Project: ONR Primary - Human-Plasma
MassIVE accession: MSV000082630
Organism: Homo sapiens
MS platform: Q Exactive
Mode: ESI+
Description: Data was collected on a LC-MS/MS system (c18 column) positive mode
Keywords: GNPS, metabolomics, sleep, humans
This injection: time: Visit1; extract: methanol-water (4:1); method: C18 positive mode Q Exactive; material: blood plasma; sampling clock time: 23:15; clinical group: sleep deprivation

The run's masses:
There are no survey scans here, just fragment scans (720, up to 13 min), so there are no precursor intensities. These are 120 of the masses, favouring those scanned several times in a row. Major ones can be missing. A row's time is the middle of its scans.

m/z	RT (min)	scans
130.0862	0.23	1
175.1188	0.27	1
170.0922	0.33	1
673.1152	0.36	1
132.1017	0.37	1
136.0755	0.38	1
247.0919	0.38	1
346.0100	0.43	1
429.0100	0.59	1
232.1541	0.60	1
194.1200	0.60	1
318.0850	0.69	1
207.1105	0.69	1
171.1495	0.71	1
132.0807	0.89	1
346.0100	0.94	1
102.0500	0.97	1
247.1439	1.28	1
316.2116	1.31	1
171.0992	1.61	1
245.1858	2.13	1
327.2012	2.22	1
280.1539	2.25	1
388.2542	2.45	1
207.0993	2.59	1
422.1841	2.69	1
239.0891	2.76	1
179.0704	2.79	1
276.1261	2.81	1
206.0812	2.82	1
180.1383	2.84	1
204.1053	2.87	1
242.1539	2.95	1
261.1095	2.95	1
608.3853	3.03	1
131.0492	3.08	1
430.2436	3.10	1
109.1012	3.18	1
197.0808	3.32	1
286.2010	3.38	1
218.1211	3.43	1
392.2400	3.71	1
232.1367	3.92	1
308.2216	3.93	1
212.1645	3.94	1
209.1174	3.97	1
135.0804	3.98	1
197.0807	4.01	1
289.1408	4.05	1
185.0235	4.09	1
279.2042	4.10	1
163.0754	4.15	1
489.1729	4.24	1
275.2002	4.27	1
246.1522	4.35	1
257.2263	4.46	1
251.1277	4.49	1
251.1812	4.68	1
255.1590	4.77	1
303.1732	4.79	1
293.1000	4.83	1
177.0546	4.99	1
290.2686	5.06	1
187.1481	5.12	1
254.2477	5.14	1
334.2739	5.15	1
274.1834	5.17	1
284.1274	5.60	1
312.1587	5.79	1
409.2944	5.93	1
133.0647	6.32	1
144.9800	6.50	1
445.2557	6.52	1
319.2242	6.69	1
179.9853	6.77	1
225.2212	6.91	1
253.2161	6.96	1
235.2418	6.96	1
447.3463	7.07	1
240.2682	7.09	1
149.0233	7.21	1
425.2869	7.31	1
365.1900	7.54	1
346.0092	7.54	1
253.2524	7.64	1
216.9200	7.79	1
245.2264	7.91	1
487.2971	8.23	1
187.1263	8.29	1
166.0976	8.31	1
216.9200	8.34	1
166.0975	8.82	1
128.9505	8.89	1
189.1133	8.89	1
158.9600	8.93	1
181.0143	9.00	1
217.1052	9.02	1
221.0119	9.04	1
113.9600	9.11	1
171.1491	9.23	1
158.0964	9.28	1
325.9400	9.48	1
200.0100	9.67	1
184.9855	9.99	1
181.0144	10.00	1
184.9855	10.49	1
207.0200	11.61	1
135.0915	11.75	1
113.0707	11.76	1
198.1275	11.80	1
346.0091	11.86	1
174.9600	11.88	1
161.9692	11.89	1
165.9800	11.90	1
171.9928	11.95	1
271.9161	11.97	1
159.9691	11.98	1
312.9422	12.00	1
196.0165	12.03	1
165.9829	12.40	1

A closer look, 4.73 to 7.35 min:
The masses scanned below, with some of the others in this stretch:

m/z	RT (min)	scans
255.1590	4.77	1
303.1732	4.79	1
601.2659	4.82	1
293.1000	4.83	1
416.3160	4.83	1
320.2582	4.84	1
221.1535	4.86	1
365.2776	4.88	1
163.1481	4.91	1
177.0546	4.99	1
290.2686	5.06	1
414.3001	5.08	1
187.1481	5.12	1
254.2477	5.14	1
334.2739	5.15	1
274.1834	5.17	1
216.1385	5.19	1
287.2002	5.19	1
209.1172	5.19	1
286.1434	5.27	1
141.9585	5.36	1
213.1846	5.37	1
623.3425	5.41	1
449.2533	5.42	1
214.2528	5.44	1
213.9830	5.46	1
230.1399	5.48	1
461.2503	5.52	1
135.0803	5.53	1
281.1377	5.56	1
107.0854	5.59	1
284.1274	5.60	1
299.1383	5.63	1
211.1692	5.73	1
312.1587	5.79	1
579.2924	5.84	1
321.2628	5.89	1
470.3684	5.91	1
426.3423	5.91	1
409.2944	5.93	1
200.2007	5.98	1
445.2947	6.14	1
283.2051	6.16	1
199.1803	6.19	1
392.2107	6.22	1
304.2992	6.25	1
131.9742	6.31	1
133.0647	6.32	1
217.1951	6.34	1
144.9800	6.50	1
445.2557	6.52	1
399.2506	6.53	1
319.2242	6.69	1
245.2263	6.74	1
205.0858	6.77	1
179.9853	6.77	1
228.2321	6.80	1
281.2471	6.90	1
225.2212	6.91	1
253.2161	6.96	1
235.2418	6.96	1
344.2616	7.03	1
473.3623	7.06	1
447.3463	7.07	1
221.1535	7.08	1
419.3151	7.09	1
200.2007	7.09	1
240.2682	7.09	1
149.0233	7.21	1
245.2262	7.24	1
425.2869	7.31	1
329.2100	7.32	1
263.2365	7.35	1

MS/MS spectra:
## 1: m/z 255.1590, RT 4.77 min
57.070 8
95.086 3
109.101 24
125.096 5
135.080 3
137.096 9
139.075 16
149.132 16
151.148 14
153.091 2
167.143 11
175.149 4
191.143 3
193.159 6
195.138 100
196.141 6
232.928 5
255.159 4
Composition C14H23O4+; not identified further. (p = 0.99).
Peaks:
- m/z 57.070 C4H9+ (loss of C10H14O4)
- m/z 109.101 C8H13+ (loss of C6H10O4)
- m/z 125.096 C8H13O+ (loss of C6H10O3)
- m/z 137.096 C9H13O+ (loss of C5H10O3)
- m/z 139.075 C8H11O2+ (loss of C6H12O2)
- m/z 149.132 C11H17+ (loss of C3H6O4)
- m/z 151.148 C11H19+ (loss of C3H4O4)
- m/z 167.143 C11H19O+ (loss of C3H4O3)
- m/z 193.159 C13H21O+ (loss of CH2O3)
- m/z 195.138 C12H19O2+ (loss of C2H4O2)
- m/z 255.159 C14H23O4+ (precursor)

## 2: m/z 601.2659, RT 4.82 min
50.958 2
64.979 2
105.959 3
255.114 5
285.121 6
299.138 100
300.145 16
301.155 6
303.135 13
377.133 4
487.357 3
Ion C33H37N4O7+, likely [M+H]+ of C33H36N4O7; structure open. (p = 0.93). Likely class: Tetrapyrroles and derivatives.
Peaks:
- m/z 299.138 C17H19N2O3+
- m/z 300.145 C14H22NO6+
- m/z 301.155 C17H21N2O3+
- m/z 303.135 C16H19N2O4+

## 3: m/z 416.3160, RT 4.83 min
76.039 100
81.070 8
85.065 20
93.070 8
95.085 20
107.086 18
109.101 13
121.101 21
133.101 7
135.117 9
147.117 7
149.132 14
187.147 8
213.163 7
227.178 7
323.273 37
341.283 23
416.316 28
Composition C26H42NO3+; not identified further. (p = 1.00). Likely class: Steroids and steroid derivatives.
Peaks:
- m/z 76.039 C2H6NO2+
- m/z 81.070 C6H9+
- m/z 85.065 C5H9O+
- m/z 93.070 C7H9+
- m/z 95.085 C7H11+
- m/z 107.086 C8H11+
- m/z 109.101 C8H13+
- m/z 121.101 C9H13+
- m/z 133.101 C10H13+
- m/z 135.117 C10H15+
- m/z 147.117 C11H15+
- m/z 149.132 C11H17+
- m/z 187.147 C14H19+
- m/z 213.163 C16H21+
- m/z 227.178 C17H23+ (loss of C9H19NO3)
- m/z 323.273 C24H35+ (loss of C2H7NO3)
- m/z 341.283 C24H37O+ (loss of C2H5NO2)
- m/z 416.316 C26H42NO3+ (precursor)

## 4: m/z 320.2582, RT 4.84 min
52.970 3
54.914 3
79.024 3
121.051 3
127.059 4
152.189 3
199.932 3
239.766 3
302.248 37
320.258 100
Composition C20H34NO2+; not identified further. (p = 0.99).
Peaks:
- m/z 302.248 C20H32NO+ (loss of H2O)
- m/z 320.258 C20H34NO2+ (precursor)

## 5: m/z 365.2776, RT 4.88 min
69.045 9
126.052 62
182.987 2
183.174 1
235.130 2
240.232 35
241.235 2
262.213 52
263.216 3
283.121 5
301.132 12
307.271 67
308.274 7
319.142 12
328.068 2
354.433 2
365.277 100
[M+Na]+ of C19H38N2O3: Lauramidopropyl betaine, CCCCCCCCCCCC(=O)NCCC[N+](C)(C)CC(=O)[O-], or an isomer much like it. (p = 0.92). Likely class: Carboxylic acids and derivatives.
Peaks:
- m/z 69.045 C3H5N2+
- m/z 126.052 C4H9NNaO2+
- m/z 240.232 C15H30NO+ (loss of C4H8NNaO2)
- m/z 262.213 C15H29NNaO+ (loss of C4H9NO2)
- m/z 307.271 C17H36N2NaO+ (loss of C2H2O2)
- m/z 365.277 C19H38N2NaO3+ (precursor)

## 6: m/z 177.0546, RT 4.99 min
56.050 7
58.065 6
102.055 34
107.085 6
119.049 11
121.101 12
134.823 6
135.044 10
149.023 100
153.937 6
Composition C10H9O3+; not identified further. (p = 0.99).
Chance of each structure for C10H10O4 [M+H-H2O]+:
- Monoethyl phthalate, CCOC(=O)c1ccccc1C(=O)O 0.26
- something else 0.74
Peaks:
- m/z 119.049 C8H7O+ (loss of C2H2O2)
- m/z 135.044 C8H7O2+ (loss of C2H2O)
- m/z 149.023 C8H5O3+ (loss of C2H4)

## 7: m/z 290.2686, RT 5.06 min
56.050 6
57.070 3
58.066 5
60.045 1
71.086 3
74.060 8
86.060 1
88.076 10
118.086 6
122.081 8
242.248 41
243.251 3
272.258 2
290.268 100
Ion C16H36NO3+, likely [M+H]+ of C16H35NO3; structure open. (p = 0.90).
Chance of each structure for C16H35NO3 [M+H]+:
- N,N-bis(2-hydroxyethyl)dodecan-1-amine oxide, CCCCCCCCCCCC[N+]([O-])(CCO)CCO 0.49
- something else 0.51
Peaks:
- m/z 56.050 C3H6N+
- m/z 57.070 C4H9+
- m/z 58.066 C3H8N+
- m/z 71.086 C5H11+
- m/z 74.060 C3H8NO+
- m/z 88.076 C4H10NO+
- m/z 118.086 C5H12NO2+ (loss of C11H24O)
- m/z 122.081 C4H12NO3+ (loss of C12H24)
- m/z 242.248 C15H32NO+ (loss of CH4O2)
- m/z 272.258 C16H34NO2+ (loss of H2O)
- m/z 290.268 C16H36NO3+ (precursor)

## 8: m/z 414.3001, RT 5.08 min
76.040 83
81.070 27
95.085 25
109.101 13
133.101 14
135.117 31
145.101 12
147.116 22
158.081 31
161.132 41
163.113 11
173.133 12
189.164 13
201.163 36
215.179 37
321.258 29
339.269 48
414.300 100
[M+H-2H2O]+ of Glycoursodeoxycholic acid (C26H43NO5); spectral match. CC(CCC(=O)NCC(=O)O)C1CCC2C3C(O)CC4CC(O)CCC4(C)C3CCC12C A positional isomer or stereoisomer could give the same spectrum.
Peaks:
- m/z 76.040 C2H6NO2+
- m/z 81.070 C6H9+
- m/z 95.085 C7H11+
- m/z 109.101 C8H13+
- m/z 133.101 C10H13+
- m/z 135.117 C10H15+
- m/z 145.101 C11H13+
- m/z 147.116 C11H15+
- m/z 158.081 C7H12NO3+ (*C(C)CCC(=O)NCC(=O)O)
- m/z 161.132 C12H17+
- m/z 163.113 C11H15O+
- m/z 173.133 C13H17+
- m/z 189.164 C14H21+
- m/z 201.163 C15H21+
- m/z 215.179 C16H23+ (loss of C10H17NO3)
- m/z 321.258 C24H33+ (loss of C2H7NO3)
- m/z 339.269 C24H35O+ (loss of C2H5NO2)
- m/z 414.300 C26H40NO3+ (precursor)

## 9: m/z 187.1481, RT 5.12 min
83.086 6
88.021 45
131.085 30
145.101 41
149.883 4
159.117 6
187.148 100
Composition C14H19+; not identified further. (p = 1.00).
Peaks:
- m/z 83.086 C6H11+ (loss of C8H8)
- m/z 131.085 C10H11+ (loss of C4H8)
- m/z 145.101 C11H13+ (loss of C3H6)
- m/z 159.117 C12H15+ (loss of C2H4)
- m/z 187.148 C14H19+ (precursor)

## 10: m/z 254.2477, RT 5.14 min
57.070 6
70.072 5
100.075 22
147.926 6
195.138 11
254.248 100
Composition C16H32NO+; not identified further. (p = 0.98).
Peaks:
- m/z 57.070 C4H9+ (loss of C12H23NO)
- m/z 100.075 C5H10NO+ (loss of C11H22)
- m/z 254.248 C16H32NO+ (precursor)

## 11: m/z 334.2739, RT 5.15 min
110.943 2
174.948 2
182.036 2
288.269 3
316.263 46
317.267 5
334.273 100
Composition C21H36NO2+; not identified further. (p = 0.99).
Peaks:
- m/z 288.269 C20H34N+ (loss of CH2O2)
- m/z 316.263 C21H34NO+ (loss of H2O)
- m/z 334.273 C21H36NO2+ (precursor)

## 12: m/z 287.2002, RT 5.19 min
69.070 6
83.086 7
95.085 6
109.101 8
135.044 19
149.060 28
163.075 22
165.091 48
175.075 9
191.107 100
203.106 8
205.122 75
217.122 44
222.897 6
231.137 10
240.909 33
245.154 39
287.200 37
Composition C19H27O2+; not identified further. (p = 0.99).
Peaks:
- m/z 69.070 C5H9+
- m/z 83.086 C6H11+
- m/z 95.085 C7H11+ (loss of C12H16O2)
- m/z 109.101 C8H13+ (loss of C11H14O2)
- m/z 135.044 C8H7O2+ (loss of C11H20)
- m/z 149.060 C9H9O2+ (loss of C10H18)
- m/z 163.075 C10H11O2+ (loss of C9H16)
- m/z 165.091 C10H13O2+ (loss of C9H14)
- m/z 175.075 C11H11O2+ (loss of C8H16)
- m/z 191.107 C12H15O2+ (loss of C7H12)
- m/z 203.106 C13H15O2+ (loss of C6H12)
- m/z 205.122 C13H17O2+ (loss of C6H10)
- m/z 217.122 C14H17O2+ (loss of C5H10)
- m/z 231.137 C15H19O2+ (loss of C4H8)
- m/z 245.154 C16H21O2+ (loss of C3H6)
- m/z 287.200 C19H27O2+ (precursor)

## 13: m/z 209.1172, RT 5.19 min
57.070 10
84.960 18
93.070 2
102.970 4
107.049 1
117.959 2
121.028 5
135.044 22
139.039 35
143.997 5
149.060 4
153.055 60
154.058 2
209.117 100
Composition C12H17O3+; not identified further. (p = 1.00).
Chance of each structure for C12H16O3 [M+H]+:
- 1-(2,4-dihydroxyphenyl)-3-methylpentan-1-one, CCC(C)CC(=O)c1ccc(O)cc1O 0.11
- 1-(2,4-dihydroxyphenyl)-3,3-dimethylbutan-1-one, CC(C)(C)CC(=O)c1ccc(O)cc1O 0.03
- something else 0.86
Peaks:
- m/z 57.070 C4H9+ (loss of C8H8O3)
- m/z 121.028 C7H5O2+ (loss of C5H12O)
- m/z 135.044 C8H7O2+ (loss of C4H10O)
- m/z 139.039 C7H7O3+ (loss of C5H10)
- m/z 149.060 C9H9O2+ (loss of C3H8O)
- m/z 153.055 C8H9O3+ (loss of C4H8)
- m/z 209.117 C12H17O3+ (precursor)

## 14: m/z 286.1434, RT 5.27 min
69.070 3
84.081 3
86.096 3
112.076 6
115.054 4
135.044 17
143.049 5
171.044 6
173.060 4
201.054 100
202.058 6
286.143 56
Level 2: Piperine | C17H19NO3 | [M+H]+ | O=C(C=CC=Cc1ccc2c(c1)OCO2)N1CCCCC1 Regioisomers cannot be ruled out by MS2.
Peaks:
- m/z 69.070 C5H9+
- m/z 84.081 C5H10N+ tetrahydropyridinium (piperidine type)
- m/z 86.096 C5H12N+ (*N1CCCCC1)
- m/z 112.076 C6H10NO+ (*C(=O)N1CCCCC1)
- m/z 115.054 C9H7+ (loss of C8H13NO3)
- m/z 135.044 C8H7O2+ (loss of C9H13NO)
- m/z 143.049 C10H7O+ (loss of C7H13NO2)
- m/z 171.044 C11H7O2+ (loss of C6H13NO)
- m/z 173.060 C11H9O2+ (*C=CC=Cc1ccc2c(c1)OCO2)
- m/z 201.054 C12H9O3+ (*C(=O)C=CC=Cc1ccc2c(c1)OCO2)
- m/z 286.143 C17H20NO3+ (precursor)

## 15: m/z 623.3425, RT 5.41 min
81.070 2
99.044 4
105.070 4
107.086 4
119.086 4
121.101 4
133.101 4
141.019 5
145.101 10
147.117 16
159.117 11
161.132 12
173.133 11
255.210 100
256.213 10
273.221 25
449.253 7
Ion C33H51O11+, likely [M+H]+ of C33H50O11; structure open. (p = 0.95).
Chance of each structure for C33H50O11 [M+H]+:
- CC1C2C(CC3C4CCC5CC(OC6OC(C(=O)O)C(O)C(O)C6O)CCC5(C)C4CCC32C)OC12CCC(C(=O)O)CO2 (in silico) 0.14
- something else 0.86
Peaks:
- m/z 99.044 C5H7O2+
- m/z 107.086 C8H11+
- m/z 121.101 C9H13+
- m/z 141.019 C6H5O4+
- m/z 145.101 C11H13+
- m/z 147.117 C11H15+
- m/z 159.117 C12H15+
- m/z 161.132 C12H17+
- m/z 173.133 C13H17+
- m/z 255.210 C19H27+
- m/z 273.221 C19H29O+
- m/z 449.253 C25H37O7+ (loss of C8H14O4)

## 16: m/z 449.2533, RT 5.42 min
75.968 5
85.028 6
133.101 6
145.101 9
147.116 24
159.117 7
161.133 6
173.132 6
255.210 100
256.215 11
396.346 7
Composition C25H37O7+; not identified further. (p = 0.99).
Peaks:
- m/z 85.028 C4H5O2+
- m/z 133.101 C10H13+
- m/z 145.101 C11H13+
- m/z 147.116 C11H15+
- m/z 159.117 C12H15+
- m/z 161.133 C12H17+
- m/z 173.132 C13H17+
- m/z 255.210 C19H27+ (loss of C6H10O7)

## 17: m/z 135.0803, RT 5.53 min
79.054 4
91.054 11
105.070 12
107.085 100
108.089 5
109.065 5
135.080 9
Composition C9H11O+; not identified further. (p = 1.00). Likely class: Benzene and substituted derivatives.
Peaks:
- m/z 91.054 C7H7+ (loss of C2H4O)
- m/z 105.070 C8H9+ (loss of CH2O)
- m/z 107.085 C8H11+ (loss of CO)
- m/z 109.065 C7H9O+ (loss of C2H2)
- m/z 135.080 C9H11O+ (precursor)

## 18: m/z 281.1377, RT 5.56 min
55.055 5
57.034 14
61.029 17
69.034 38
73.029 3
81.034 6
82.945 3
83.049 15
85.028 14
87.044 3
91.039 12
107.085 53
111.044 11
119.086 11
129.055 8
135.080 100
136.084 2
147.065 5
Composition C15H21O5+; not identified further. (p = 1.00).
Chance of each structure for C15H22O6 [M+H-H2O]+:
- Cc1ccc(C2OC(CO)C(O)C(C(O)CO)O2)cc1C 0.27
- Cc1ccc(C2OCC(O)C(C(O)C(O)CO)O2)cc1C 0.09
- Cc1ccc(C2OCC(O)C(C(O)C(O)CO)O2)c(C)c1 0.07
- something else 0.57
Peaks:
- m/z 55.055 C4H7+
- m/z 57.034 C3H5O+
- m/z 61.029 C2H5O2+
- m/z 69.034 C4H5O+
- m/z 81.034 C5H5O+
- m/z 83.049 C5H7O+ (loss of C10H14O4)
- m/z 85.028 C4H5O2+ (loss of C11H16O3)
- m/z 91.039 C3H7O3+ (loss of C12H14O2)
- m/z 107.085 C8H11+ (loss of C7H10O5)
- m/z 111.044 C6H7O2+ (loss of C9H14O3)
- m/z 119.086 C9H11+ (loss of C6H10O5)
- m/z 129.055 C6H9O3+ (loss of C9H12O2)
- m/z 135.080 C9H11O+ (loss of C6H10O4)
- m/z 147.065 C6H11O4+ (loss of C9H10O)

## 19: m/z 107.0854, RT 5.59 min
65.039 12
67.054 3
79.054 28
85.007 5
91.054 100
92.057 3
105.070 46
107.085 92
Composition C8H11+; not identified further. (p = 1.00).
Peaks:
- m/z 65.039 C5H5+ (loss of C3H6)
- m/z 79.054 C6H7+ (loss of C2H4)
- m/z 91.054 C7H7+ (loss of CH4)
- m/z 107.085 C8H11+ (precursor)

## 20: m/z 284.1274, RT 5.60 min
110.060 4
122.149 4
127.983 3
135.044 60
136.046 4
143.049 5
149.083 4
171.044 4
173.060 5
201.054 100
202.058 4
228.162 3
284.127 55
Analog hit: Piperyline | O=C(C=CC=Cc1ccc2c(c1)OCO2)N1CCCC1 | [M+H]+ | delta +12.0000 | +C. Ion C17H18NO3+, neutral C17H17NO3. The formula is firmer than the structure.
Peaks:
- m/z 110.060 C6H8NO+ (loss of C11H10O2)
- m/z 135.044 C8H7O2+ (loss of C9H11NO)
- m/z 143.049 C10H7O+ (loss of C7H11NO2)
- m/z 171.044 C11H7O2+ (loss of C6H11NO)
- m/z 173.060 C11H9O2+ (loss of C6H9NO)
- m/z 201.054 C12H9O3+ (loss of C5H9N)
- m/z 284.127 C17H18NO3+ (precursor)

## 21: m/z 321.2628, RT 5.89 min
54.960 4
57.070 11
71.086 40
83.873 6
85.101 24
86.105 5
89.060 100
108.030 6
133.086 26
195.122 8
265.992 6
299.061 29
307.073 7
Ion C17H37O5+, likely [M+H]+ of C17H36O5; structure open. (p = 0.97). Likely class: Organooxygen compounds.
Peaks:
- m/z 57.070 C4H9+
- m/z 71.086 C5H11+
- m/z 85.101 C6H13+
- m/z 195.122 C8H19O5+ (loss of C9H18)

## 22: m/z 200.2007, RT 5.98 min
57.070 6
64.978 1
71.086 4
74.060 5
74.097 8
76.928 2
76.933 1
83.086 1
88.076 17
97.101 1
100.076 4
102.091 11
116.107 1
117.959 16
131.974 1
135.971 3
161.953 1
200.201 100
Ion C12H26NO+, likely [M+H]+ of C12H25NO; structure open. (p = 1.00).
Chance of each structure for C12H25NO [M+H]+:
- N,N-diethyloctanamide, CCCCCCCC(=O)N(CC)CC 0.09
- Dodecanamide, CCCCCCCCCCCC(N)=O 0.07
- something else 0.84
Peaks:
- m/z 57.070 C4H9+ (loss of C8H17NO)
- m/z 71.086 C5H11+ (loss of C7H15NO)
- m/z 74.060 C3H8NO+ (loss of C9H18)
- m/z 74.097 C4H12N+ (loss of C8H14O)
- m/z 83.086 C6H11+ (loss of C6H15NO)
- m/z 88.076 C4H10NO+ (loss of C8H16)
- m/z 97.101 C7H13+ (loss of C5H13NO)
- m/z 100.076 C5H10NO+ (loss of C7H16)
- m/z 102.091 C5H12NO+ (loss of C7H14)
- m/z 116.107 C6H14NO+ (loss of C6H12)
- m/z 200.201 C12H26NO+ (precursor)

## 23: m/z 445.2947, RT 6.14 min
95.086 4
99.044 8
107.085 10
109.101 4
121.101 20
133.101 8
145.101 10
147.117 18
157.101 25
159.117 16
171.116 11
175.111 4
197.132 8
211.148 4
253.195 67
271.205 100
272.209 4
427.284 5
Composition C27H41O5+; not identified further. (p = 1.00).
Peaks:
- m/z 95.086 C7H11+
- m/z 99.044 C5H7O2+
- m/z 107.085 C8H11+
- m/z 121.101 C9H13+
- m/z 133.101 C10H13+
- m/z 145.101 C11H13+
- m/z 147.117 C11H15+
- m/z 157.101 C12H13+
- m/z 159.117 C12H15+
- m/z 171.116 C13H15+
- m/z 175.111 C12H15O+
- m/z 197.132 C15H17+
- m/z 211.148 C16H19+
- m/z 253.195 C19H25+ (loss of C8H16O5)
- m/z 271.205 C19H27O+ (loss of C8H14O4)
- m/z 427.284 C27H39O4+ (loss of H2O)

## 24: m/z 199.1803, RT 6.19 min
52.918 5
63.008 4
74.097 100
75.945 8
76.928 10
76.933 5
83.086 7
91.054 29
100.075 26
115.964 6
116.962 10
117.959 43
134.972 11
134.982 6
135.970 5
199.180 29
Ion C11H23N2O+, likely [M+H]+ of C11H22N2O; structure open. (p = 0.92). Likely class: Organic carbonic acids and derivatives.
Chance of each structure for C11H22N2O [M+H]+:
- 3-cyclohexyl-1,1-diethylurea, CCN(CC)C(=O)NC1CCCCC1 0.38
- something else 0.62
Peaks:
- m/z 74.097 C4H12N+ (loss of C7H11NO)
- m/z 83.086 C6H11+ (loss of C5H12N2O)
- m/z 91.054 C7H7+
- m/z 100.075 C5H10NO+ (loss of C6H13N)
- m/z 199.180 C11H23N2O+ (precursor)

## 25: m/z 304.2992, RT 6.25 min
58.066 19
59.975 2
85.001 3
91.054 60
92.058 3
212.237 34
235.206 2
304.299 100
[M]+ of C21H38N: Benzododecinium, CCCCCCCCCCCC[N+](C)(C)Cc1ccccc1, or an isomer much like it. (p = 0.97). Likely class: Benzene and substituted derivatives.
Peaks:
- m/z 58.066 C3H8N+
- m/z 91.054 C7H7+
- m/z 212.237 C14H30N+ (loss of C7H8)
- m/z 304.299 C21H38N+ (precursor)

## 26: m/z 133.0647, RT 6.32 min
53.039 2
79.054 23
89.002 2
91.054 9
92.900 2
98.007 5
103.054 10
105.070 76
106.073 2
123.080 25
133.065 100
Composition C9H9O+; not identified further. (p = 1.00). Likely class: Benzene and substituted derivatives.
Peaks:
- m/z 79.054 C6H7+ (loss of C3H2O)
- m/z 91.054 C7H7+ (loss of C2H2O)
- m/z 103.054 C8H7+ (loss of CH2O)
- m/z 105.070 C8H9+ (loss of CO)
- m/z 133.065 C9H9O+ (precursor)

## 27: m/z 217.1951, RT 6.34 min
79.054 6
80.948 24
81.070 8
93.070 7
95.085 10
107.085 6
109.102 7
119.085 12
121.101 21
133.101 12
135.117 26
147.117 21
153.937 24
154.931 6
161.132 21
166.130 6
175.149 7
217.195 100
Composition C16H25+; not identified further. (p = 1.00).
Peaks:
- m/z 79.054 C6H7+ (loss of C10H18)
- m/z 81.070 C6H9+ (loss of C10H16)
- m/z 93.070 C7H9+ (loss of C9H16)
- m/z 95.085 C7H11+ (loss of C9H14)
- m/z 107.085 C8H11+ (loss of C8H14)
- m/z 109.102 C8H13+ (loss of C8H12)
- m/z 119.085 C9H11+ (loss of C7H14)
- m/z 121.101 C9H13+ (loss of C7H12)
- m/z 133.101 C10H13+ (loss of C6H12)
- m/z 135.117 C10H15+ (loss of C6H10)
- m/z 147.117 C11H15+ (loss of C5H10)
- m/z 161.132 C12H17+ (loss of C4H8)
- m/z 175.149 C13H19+ (loss of C3H6)
- m/z 217.195 C16H25+ (precursor)

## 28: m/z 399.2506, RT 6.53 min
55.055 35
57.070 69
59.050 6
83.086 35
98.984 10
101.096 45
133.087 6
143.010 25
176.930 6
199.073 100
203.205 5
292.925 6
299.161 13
C18H39O7P, seen as [M+H]+; assigned to Tri(butoxyethyl)phosphate, CCCCOCCOP(=O)(OCCOCCCC)OCCOCCCC. (p = 0.97).
Chance of each structure for C18H39O7P [M+H]+:
- Tri(butoxyethyl)phosphate, CCCCOCCOP(=O)(OCCOCCCC)OCCOCCCC 0.97
- something else 0.03
Peaks:
- m/z 55.055 C4H7+
- m/z 57.070 C4H9+ (*CCCC)
- m/z 59.050 C3H7O+
- m/z 83.086 C6H11+
- m/z 98.984 H4O4P+
- m/z 101.096 C6H13O+ (*CCOCCCC)
- m/z 133.087 C6H13O3+
- m/z 143.010 C2H8O5P+
- m/z 199.073 C6H16O5P+
- m/z 299.161 C12H28O6P+ (*OP(=O)(OCCOCCCC)OCCOCCCC)

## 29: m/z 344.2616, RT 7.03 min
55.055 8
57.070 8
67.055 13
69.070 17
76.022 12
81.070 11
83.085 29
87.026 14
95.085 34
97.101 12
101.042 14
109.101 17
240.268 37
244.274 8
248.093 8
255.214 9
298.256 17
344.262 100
Ion C19H38NO2S+, likely [M+H]+ of C19H37NO2S; structure open. (p = 0.93).
Chance of each structure for C19H37NO2S [M+H]+:
- CCCCCCCCCCCCCCCC1NC(C(=O)O)CS1 (in silico) 0.21
- something else 0.79
Peaks:
- m/z 55.055 C4H7+
- m/z 57.070 C4H9+
- m/z 67.055 C5H7+
- m/z 69.070 C5H9+
- m/z 76.022 C2H6NS+
- m/z 81.070 C6H9+
- m/z 83.085 C6H11+
- m/z 87.026 C4H7S+
- m/z 95.085 C7H11+
- m/z 97.101 C7H13+
- m/z 101.042 C5H9S+
- m/z 109.101 C8H13+
- m/z 240.268 C16H34N+ (loss of C3H4O2S)
- m/z 255.214 C16H31S+ (loss of C3H7NO2)
- m/z 298.256 C18H36NS+ (loss of CH2O2)
- m/z 344.262 C19H38NO2S+ (precursor)

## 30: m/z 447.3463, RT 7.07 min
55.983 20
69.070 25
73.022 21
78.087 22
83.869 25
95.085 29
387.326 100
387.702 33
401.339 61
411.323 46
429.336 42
Composition C28H47O4+; not identified further.

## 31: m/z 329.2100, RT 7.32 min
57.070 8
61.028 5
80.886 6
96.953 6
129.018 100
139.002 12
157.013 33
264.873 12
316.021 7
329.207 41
Fragments with one fitting formula: 129.018 C5H5O4+, 61.028 C2H5O2+, 57.070 C4H9+.

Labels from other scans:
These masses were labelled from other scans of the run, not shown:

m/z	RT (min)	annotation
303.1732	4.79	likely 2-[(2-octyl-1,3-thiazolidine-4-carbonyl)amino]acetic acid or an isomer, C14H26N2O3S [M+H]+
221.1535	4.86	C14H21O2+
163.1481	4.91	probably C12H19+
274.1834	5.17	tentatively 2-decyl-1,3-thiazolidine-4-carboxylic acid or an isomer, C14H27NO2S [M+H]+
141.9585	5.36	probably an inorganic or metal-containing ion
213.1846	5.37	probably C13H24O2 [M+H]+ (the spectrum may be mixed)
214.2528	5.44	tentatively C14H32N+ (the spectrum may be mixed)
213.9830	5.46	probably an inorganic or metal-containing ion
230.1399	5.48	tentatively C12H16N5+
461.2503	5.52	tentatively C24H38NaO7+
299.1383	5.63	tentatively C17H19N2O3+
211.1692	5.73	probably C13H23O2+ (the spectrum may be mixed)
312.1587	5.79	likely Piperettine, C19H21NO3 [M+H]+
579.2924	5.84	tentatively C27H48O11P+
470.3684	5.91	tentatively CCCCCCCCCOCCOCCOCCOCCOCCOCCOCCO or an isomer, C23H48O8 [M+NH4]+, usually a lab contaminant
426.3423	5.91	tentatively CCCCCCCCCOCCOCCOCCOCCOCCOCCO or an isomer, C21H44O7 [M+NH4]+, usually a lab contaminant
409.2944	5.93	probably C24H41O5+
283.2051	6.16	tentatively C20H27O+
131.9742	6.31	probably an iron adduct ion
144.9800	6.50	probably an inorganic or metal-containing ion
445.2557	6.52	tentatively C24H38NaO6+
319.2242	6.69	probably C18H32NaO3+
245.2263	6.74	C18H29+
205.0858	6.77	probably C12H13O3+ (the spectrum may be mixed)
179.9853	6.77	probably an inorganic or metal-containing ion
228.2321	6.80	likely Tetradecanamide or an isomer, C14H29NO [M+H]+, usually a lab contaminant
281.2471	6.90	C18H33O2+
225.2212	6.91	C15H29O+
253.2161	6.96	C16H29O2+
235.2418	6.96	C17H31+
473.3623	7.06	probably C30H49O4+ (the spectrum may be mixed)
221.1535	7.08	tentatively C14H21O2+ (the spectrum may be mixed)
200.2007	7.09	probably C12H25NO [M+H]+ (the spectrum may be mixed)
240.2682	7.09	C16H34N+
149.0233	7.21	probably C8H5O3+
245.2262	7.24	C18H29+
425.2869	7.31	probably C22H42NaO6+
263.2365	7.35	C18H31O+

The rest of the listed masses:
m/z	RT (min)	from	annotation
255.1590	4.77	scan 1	C14H23O4+
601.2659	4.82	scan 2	probably C33H36N4O7 [M+H]+
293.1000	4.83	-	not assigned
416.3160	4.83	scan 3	C26H42NO3+
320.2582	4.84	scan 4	C20H34NO2+
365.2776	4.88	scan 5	Lauramidopropyl betaine or an isomer, C19H38N2O3 [M+Na]+, usually a lab contaminant
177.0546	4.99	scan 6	C10H9O3+
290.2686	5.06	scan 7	probably C16H35NO3 [M+H]+
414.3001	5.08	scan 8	putatively Glycoursodeoxycholic acid, C26H43NO5 [M+H-2H2O]+
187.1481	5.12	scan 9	C14H19+
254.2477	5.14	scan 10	C16H32NO+
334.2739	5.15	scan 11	C21H36NO2+
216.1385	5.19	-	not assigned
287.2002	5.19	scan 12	C19H27O2+
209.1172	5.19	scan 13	C12H17O3+
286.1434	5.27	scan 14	putatively Piperine, C17H19NO3 [M+H]+
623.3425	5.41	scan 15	probably C33H50O11 [M+H]+
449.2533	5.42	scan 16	C25H37O7+
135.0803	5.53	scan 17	C9H11O+
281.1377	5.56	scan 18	C15H21O5+
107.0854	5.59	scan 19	C8H11+
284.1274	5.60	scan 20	probably C17H17NO3 [M+H]+
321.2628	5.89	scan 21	probably C17H36O5 [M+H]+
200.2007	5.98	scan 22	probably C12H25NO [M+H]+
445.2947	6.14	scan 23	C27H41O5+
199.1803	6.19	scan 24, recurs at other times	probably C11H22N2O [M+H]+ (perhaps background, or a peak's tail)
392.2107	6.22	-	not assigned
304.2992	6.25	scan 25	Benzododecinium or an isomer, C21H38N [M]+, usually a lab contaminant
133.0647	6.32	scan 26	C9H9O+
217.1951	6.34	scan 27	C16H25+
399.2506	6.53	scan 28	Tri(butoxyethyl)phosphate, C18H39O7P [M+H]+, usually a lab contaminant
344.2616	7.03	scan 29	probably C19H37NO2S [M+H]+
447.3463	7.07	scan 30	probably C28H47O4+
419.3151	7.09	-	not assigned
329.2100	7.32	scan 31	not assigned